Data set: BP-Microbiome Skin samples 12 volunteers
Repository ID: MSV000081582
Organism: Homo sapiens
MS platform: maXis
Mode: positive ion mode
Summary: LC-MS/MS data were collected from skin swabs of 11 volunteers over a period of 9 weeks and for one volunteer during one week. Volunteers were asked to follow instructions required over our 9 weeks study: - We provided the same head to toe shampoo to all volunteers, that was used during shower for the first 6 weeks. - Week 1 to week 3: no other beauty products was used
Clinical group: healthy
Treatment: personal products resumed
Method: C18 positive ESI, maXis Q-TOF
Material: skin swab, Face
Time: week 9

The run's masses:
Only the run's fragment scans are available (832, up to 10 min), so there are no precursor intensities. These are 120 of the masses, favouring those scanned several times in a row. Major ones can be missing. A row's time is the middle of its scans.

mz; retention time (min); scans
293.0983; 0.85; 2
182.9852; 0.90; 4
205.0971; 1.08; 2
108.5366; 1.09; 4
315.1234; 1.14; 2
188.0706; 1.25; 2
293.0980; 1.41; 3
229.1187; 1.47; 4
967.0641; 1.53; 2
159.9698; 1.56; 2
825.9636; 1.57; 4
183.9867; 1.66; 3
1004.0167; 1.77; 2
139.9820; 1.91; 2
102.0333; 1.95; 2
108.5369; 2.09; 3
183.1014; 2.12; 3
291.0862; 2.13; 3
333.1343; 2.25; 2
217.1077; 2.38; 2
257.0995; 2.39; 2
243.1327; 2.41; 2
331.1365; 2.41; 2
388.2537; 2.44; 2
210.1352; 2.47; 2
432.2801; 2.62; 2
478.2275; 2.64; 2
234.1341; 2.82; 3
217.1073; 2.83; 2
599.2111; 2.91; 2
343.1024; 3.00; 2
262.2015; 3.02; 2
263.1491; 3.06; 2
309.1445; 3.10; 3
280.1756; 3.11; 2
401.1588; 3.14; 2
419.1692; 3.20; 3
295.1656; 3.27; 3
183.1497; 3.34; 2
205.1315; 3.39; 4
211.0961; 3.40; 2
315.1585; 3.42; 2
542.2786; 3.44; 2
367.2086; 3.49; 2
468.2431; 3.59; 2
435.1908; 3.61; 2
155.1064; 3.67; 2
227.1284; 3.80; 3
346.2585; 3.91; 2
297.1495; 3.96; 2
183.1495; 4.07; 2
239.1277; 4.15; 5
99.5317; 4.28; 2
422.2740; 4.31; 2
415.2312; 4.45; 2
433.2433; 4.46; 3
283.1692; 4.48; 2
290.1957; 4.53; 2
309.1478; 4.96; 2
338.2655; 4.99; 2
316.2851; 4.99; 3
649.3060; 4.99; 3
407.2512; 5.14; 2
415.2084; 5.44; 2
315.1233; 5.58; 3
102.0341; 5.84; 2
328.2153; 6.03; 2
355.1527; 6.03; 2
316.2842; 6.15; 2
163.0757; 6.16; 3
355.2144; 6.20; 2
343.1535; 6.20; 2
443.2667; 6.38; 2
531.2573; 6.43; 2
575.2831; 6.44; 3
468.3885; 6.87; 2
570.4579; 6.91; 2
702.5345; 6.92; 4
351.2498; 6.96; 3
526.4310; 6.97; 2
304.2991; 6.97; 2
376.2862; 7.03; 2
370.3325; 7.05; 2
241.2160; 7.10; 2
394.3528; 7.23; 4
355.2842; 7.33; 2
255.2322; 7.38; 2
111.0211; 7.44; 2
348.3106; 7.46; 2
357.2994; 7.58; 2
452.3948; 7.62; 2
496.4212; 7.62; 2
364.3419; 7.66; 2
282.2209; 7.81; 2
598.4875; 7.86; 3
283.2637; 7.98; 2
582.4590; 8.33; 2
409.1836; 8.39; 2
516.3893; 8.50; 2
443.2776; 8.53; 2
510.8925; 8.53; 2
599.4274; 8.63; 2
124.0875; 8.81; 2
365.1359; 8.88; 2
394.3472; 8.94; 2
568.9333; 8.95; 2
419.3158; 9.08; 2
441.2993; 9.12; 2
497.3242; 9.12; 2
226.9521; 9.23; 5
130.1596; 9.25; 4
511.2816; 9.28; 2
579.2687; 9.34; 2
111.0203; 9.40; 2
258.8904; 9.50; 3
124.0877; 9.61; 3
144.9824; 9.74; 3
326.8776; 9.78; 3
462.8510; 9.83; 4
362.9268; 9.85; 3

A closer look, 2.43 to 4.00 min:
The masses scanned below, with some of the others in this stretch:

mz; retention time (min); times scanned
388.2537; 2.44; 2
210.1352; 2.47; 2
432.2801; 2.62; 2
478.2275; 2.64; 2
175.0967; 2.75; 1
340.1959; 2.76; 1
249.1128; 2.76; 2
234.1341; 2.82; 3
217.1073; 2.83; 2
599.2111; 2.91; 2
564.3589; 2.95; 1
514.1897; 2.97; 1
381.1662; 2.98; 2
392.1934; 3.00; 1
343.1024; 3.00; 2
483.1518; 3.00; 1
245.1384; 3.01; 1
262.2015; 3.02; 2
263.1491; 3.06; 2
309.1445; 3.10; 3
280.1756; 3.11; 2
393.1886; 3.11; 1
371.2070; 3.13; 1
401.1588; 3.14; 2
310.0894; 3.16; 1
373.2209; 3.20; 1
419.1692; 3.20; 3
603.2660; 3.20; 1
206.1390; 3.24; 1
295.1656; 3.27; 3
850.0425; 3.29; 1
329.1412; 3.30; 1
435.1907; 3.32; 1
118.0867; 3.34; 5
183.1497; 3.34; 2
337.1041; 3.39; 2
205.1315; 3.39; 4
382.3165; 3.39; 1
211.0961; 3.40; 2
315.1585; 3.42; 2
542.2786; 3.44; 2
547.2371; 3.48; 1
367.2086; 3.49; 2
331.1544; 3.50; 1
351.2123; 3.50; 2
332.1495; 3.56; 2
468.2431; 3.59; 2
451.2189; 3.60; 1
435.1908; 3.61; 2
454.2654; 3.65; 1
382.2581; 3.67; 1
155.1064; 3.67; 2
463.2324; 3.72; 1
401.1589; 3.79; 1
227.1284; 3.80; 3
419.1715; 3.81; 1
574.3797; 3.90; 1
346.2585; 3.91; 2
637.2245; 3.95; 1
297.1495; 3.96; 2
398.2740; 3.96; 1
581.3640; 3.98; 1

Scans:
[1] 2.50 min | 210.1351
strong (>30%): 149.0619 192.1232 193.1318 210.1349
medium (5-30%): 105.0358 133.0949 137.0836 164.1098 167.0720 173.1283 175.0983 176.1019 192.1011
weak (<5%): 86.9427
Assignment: Ion formula probably C9H16N5O+.
Peaks: m/z 175.0983 C9H11N4+ loss of H2O + NH3; m/z 192.1232 C9H14N5+ loss of H2O; m/z 210.1349 precursor

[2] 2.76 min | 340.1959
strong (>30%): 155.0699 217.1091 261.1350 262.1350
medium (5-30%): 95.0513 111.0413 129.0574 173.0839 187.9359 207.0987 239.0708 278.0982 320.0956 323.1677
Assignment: Ion formula probably C14H30NO8+. Some main peaks are unassigned, so the spectrum may be mixed.

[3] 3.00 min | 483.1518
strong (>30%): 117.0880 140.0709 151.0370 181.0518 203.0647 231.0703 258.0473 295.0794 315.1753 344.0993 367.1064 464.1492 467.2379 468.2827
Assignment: Ion formula probably C22H27O12+. This scan alone may not settle the call. Some main peaks are unassigned, so the spectrum may be mixed.

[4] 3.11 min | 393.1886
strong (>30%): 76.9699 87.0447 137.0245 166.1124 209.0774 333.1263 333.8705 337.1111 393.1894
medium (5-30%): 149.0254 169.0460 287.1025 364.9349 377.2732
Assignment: Ion formula probably C19H30NaO7+. This ion alone may not settle the call. Some main peaks are unassigned, so the spectrum may be mixed.

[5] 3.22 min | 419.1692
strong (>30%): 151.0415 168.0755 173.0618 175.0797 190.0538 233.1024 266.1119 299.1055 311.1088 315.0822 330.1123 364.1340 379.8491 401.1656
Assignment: Ion formula probably C22H27O8+. This scan alone may not settle the call. Some main peaks are unassigned, so the spectrum may be mixed.

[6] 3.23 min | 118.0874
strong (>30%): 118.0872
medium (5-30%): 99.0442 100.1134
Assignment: Ion formula probably C5H12NO2+.

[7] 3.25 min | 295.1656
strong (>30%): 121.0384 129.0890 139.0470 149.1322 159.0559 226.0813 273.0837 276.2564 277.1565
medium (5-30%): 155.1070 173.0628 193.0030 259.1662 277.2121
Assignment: Neutral losses: H2O to 277.1565. Low-mass fragments fit 149.1322 C11H17+.

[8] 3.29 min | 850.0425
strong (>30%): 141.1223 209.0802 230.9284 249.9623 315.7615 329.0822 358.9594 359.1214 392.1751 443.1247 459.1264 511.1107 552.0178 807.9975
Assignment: Neutral losses: C3H6 to 807.9975.

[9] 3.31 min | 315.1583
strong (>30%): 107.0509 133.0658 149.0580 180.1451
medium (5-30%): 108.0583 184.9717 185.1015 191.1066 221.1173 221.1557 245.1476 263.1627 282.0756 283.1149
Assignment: Ion formula probably C19H23O4+. May be an in-source fragment. Some main peaks are unassigned, so the spectrum may be mixed.

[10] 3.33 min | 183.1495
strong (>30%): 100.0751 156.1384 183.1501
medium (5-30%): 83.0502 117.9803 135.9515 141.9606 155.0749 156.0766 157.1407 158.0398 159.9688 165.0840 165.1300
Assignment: C10H19N2O+; most likely C10H18N2O as [M+H]+. No structure assigned. This scan alone may not settle the call.
Peaks: m/z 83.0502 C5H7O+ loss of C5H12N2; m/z 100.0751 C5H10NO+ loss of C5H9N; m/z 156.1384 C9H18NO+ loss of HCN; m/z 183.1501 precursor

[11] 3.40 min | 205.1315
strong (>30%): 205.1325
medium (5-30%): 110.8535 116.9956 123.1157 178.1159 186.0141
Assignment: Appears at about the same time as scan 10, and the two masses fit one molecule, C10H18N2O, as [M+H]+ there and [M+Na]+ here. The ion is then C10H18N2NaO+.

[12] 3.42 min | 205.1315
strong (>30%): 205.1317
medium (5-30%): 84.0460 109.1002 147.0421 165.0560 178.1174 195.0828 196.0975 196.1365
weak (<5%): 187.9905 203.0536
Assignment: Comes out with scan 10, and the two masses fit one molecule, C10H18N2O, as [M+H]+ there and [M+Na]+ here. So this ion is probably C10H18N2NaO+.

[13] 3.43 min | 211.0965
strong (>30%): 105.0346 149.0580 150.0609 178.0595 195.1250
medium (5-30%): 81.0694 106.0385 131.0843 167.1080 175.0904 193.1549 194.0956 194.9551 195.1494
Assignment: Ion formula probably C11H15O4+. Some main peaks are unassigned, so the spectrum may be mixed.

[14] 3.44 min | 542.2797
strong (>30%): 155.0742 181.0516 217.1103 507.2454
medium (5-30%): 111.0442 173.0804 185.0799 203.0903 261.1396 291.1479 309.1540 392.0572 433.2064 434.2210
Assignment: The ion is C23H44NO13+. Likely class: Glycerolipids. This scan alone may not settle the call.
Peaks: m/z 111.0442 C6H7O2+; m/z 173.0804 C8H13O4+; m/z 185.0799 C9H13O4+; m/z 203.0903 C9H15O5+; m/z 309.1540 C13H25O8+; m/z 433.2064 C20H33O10+; m/z 434.2210 C16H36NO12+ loss of C7H8O; m/z 507.2454 C23H39O12+ loss of H2O + NH3

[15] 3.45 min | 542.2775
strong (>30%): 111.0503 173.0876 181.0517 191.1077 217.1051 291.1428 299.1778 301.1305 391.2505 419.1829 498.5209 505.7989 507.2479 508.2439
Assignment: The ion is C23H44NO13+. This scan alone may not settle the call.

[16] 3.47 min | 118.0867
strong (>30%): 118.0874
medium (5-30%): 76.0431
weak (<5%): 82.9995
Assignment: The ion is C5H12NO2+. This scan alone may not settle the call.

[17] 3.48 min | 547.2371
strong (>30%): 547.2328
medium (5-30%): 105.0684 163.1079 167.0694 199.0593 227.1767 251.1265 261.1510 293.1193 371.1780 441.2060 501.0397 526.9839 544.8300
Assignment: Ion formula probably C23H40NaO13+. This ion alone may not settle the call.

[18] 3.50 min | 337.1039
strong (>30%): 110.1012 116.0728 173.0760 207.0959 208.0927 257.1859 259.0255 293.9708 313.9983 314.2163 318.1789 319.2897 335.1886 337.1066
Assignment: Ion formula probably C18H18NaO5+. This ion alone may not settle the call. Some main peaks are unassigned, so the spectrum may be mixed.

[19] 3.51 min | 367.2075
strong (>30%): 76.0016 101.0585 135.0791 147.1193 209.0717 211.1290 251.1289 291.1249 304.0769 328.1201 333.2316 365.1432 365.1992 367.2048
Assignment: Ion formula probably C16H27N6O4+. This scan alone may not settle the call.

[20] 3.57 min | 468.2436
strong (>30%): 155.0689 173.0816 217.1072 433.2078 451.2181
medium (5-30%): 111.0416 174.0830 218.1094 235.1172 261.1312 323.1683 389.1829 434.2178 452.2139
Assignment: C20H38NO11+; most likely C20H34O11 as [M+NH4]+. No structure assigned.
Possible structures for C20H34O11 [M+NH4]+ (probability): O=C(O)CCCCC(=O)OCCOCCOC(=O)CCCCC(=O)OCCOCCO (in silico), p=0.11; none of these, p=0.89
Peaks: m/z 155.0689 C8H11O3+; m/z 173.0816 C8H13O4+; m/z 217.1072 C10H17O5+; m/z 235.1172 C10H19O6+; m/z 261.1312 C12H21O6+; m/z 323.1683 C14H27O8+ loss of C6H11NO3; m/z 389.1829 C18H29O9+; m/z 433.2078 C20H33O10+ loss of H2O + NH3; m/z 451.2181 C20H35O11+ loss of NH3; m/z 452.2139 C19H34NO11+ loss of CH4

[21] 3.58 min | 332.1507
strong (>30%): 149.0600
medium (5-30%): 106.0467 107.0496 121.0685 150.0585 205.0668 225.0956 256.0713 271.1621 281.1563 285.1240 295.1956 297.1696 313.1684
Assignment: Ion formula probably C18H22NO5+. Some main peaks are unassigned, so the spectrum may be mixed.

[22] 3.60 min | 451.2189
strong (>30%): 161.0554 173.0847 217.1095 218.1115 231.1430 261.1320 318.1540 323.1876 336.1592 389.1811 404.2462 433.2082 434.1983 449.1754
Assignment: Elutes with scan 20, and together they fit one molecule, C20H34O11, as [M+NH4]+ there and [M+H]+ here. That would make the ion C20H35O11+.

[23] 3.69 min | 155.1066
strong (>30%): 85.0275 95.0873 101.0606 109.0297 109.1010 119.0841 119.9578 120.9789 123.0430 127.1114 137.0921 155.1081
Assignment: C9H15O2+; most likely C9H14O2 as [M+H]+. No structure assigned.

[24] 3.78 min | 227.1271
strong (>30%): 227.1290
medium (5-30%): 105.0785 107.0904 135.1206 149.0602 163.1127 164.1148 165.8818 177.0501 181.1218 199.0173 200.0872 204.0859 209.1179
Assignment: Ion formula probably C12H19O4+.

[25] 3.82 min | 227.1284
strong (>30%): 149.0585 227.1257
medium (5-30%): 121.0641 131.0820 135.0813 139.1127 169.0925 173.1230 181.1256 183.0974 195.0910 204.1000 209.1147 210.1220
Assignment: Ion formula probably C12H19O4+.

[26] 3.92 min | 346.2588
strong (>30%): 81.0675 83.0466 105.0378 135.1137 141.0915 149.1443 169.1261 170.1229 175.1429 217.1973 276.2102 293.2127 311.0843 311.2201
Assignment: Ion formula probably C18H36NO5+. Some main peaks are unassigned, so the spectrum may be mixed.

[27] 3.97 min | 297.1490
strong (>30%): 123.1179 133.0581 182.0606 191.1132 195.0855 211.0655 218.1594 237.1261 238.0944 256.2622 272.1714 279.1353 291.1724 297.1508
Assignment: Ion formula probably C19H21O3+. Some main peaks are unassigned, so the spectrum may be mixed.

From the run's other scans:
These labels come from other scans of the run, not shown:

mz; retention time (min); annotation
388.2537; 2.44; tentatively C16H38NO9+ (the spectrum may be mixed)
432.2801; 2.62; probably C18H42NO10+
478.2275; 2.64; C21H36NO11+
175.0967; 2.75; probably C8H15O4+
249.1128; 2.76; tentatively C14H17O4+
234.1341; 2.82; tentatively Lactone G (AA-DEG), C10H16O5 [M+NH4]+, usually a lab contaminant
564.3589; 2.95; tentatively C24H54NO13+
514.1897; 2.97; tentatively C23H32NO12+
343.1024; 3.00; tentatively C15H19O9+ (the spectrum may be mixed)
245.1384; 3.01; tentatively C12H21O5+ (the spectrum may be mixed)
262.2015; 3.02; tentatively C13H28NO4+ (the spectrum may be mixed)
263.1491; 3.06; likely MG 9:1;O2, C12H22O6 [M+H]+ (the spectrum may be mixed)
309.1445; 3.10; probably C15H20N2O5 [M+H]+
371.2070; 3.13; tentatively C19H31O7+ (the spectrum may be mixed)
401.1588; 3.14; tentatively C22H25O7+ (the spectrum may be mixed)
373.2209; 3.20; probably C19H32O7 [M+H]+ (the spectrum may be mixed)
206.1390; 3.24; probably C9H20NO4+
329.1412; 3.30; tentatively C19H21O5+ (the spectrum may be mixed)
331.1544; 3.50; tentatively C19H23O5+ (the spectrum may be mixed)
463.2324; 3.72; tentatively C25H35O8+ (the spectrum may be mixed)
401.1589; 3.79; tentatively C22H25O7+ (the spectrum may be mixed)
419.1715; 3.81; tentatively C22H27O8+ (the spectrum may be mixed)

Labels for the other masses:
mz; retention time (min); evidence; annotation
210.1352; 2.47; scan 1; tentatively C9H16N5O+
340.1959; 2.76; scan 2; tentatively C14H30NO8+ (the spectrum may be mixed)
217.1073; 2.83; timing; probably [M+H]+ of the molecule that gives 234.1341 (tentatively Lactone G (AA-DEG)), usually a lab contaminant
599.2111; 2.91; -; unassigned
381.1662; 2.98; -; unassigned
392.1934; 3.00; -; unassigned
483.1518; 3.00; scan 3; tentatively C22H27O12+ (the spectrum may be mixed)
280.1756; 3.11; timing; probably [M+NH4]+ of the molecule that gives 263.1491 (likely MG 9:1;O2)
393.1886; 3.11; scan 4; tentatively C19H30NaO7+ (the spectrum may be mixed)
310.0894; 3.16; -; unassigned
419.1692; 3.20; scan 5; tentatively C22H27O8+ (the spectrum may be mixed)
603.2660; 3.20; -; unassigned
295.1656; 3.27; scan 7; unassigned
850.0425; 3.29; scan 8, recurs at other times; unassigned (perhaps background, or a peak's tail)
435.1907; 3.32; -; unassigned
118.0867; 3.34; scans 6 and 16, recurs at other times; tentatively C5H12NO2+ (perhaps background, or a peak's tail)
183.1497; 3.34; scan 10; probably C10H18N2O [M+H]+
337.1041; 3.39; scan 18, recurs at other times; tentatively C18H18NaO5+ (the spectrum may be mixed) (perhaps background, or a peak's tail)
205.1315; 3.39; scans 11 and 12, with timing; probably [M+Na]+ of the molecule that gives 183.1497 (C10H18N2O)
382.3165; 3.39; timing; probably [2M+NH4]+ of the molecule that gives 183.1497 (C10H18N2O)
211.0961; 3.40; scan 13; tentatively C11H15O4+ (the spectrum may be mixed)
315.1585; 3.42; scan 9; tentatively C19H23O4+ (the spectrum may be mixed)
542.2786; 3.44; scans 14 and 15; probably C23H44NO13+
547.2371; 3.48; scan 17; tentatively C23H40NaO13+
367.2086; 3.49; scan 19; tentatively C16H27N6O4+
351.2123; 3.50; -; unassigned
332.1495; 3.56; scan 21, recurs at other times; tentatively C18H22NO5+ (the spectrum may be mixed) (perhaps background, or a peak's tail)
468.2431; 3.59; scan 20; probably C20H34O11 [M+NH4]+
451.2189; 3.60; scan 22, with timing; probably [M+H]+ of the molecule that gives 468.2431 (C20H34O11)
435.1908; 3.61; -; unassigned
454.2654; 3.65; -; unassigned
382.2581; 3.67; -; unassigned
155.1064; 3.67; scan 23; probably C9H14O2 [M+H]+
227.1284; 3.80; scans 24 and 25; tentatively C12H19O4+
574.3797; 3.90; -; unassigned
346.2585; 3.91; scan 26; tentatively C18H36NO5+ (the spectrum may be mixed)
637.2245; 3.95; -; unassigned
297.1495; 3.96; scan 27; tentatively C19H21O3+ (the spectrum may be mixed)
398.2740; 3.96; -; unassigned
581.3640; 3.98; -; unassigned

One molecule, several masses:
- At 2.82 min, 2 masses probably come from one molecule, tentatively Lactone G (AA-DEG) (C10H16O5), usually a lab contaminant: 234.1341 [M+NH4]+ and 217.1073 [M+H]+.
- At 3.06 min, 2 masses probably come from one molecule, likely MG 9:1;O2 (C12H22O6): 263.1491 [M+H]+ and 280.1756 [M+NH4]+.
- At 3.34 min, 3 masses probably come from one molecule, C10H18N2O: 183.1497 [M+H]+, 205.1315 [M+Na]+ and 382.3165 [2M+NH4]+.
- At 3.59 min, 2 masses probably come from one molecule, C20H34O11: 468.2431 [M+NH4]+ and 451.2189 [M+H]+.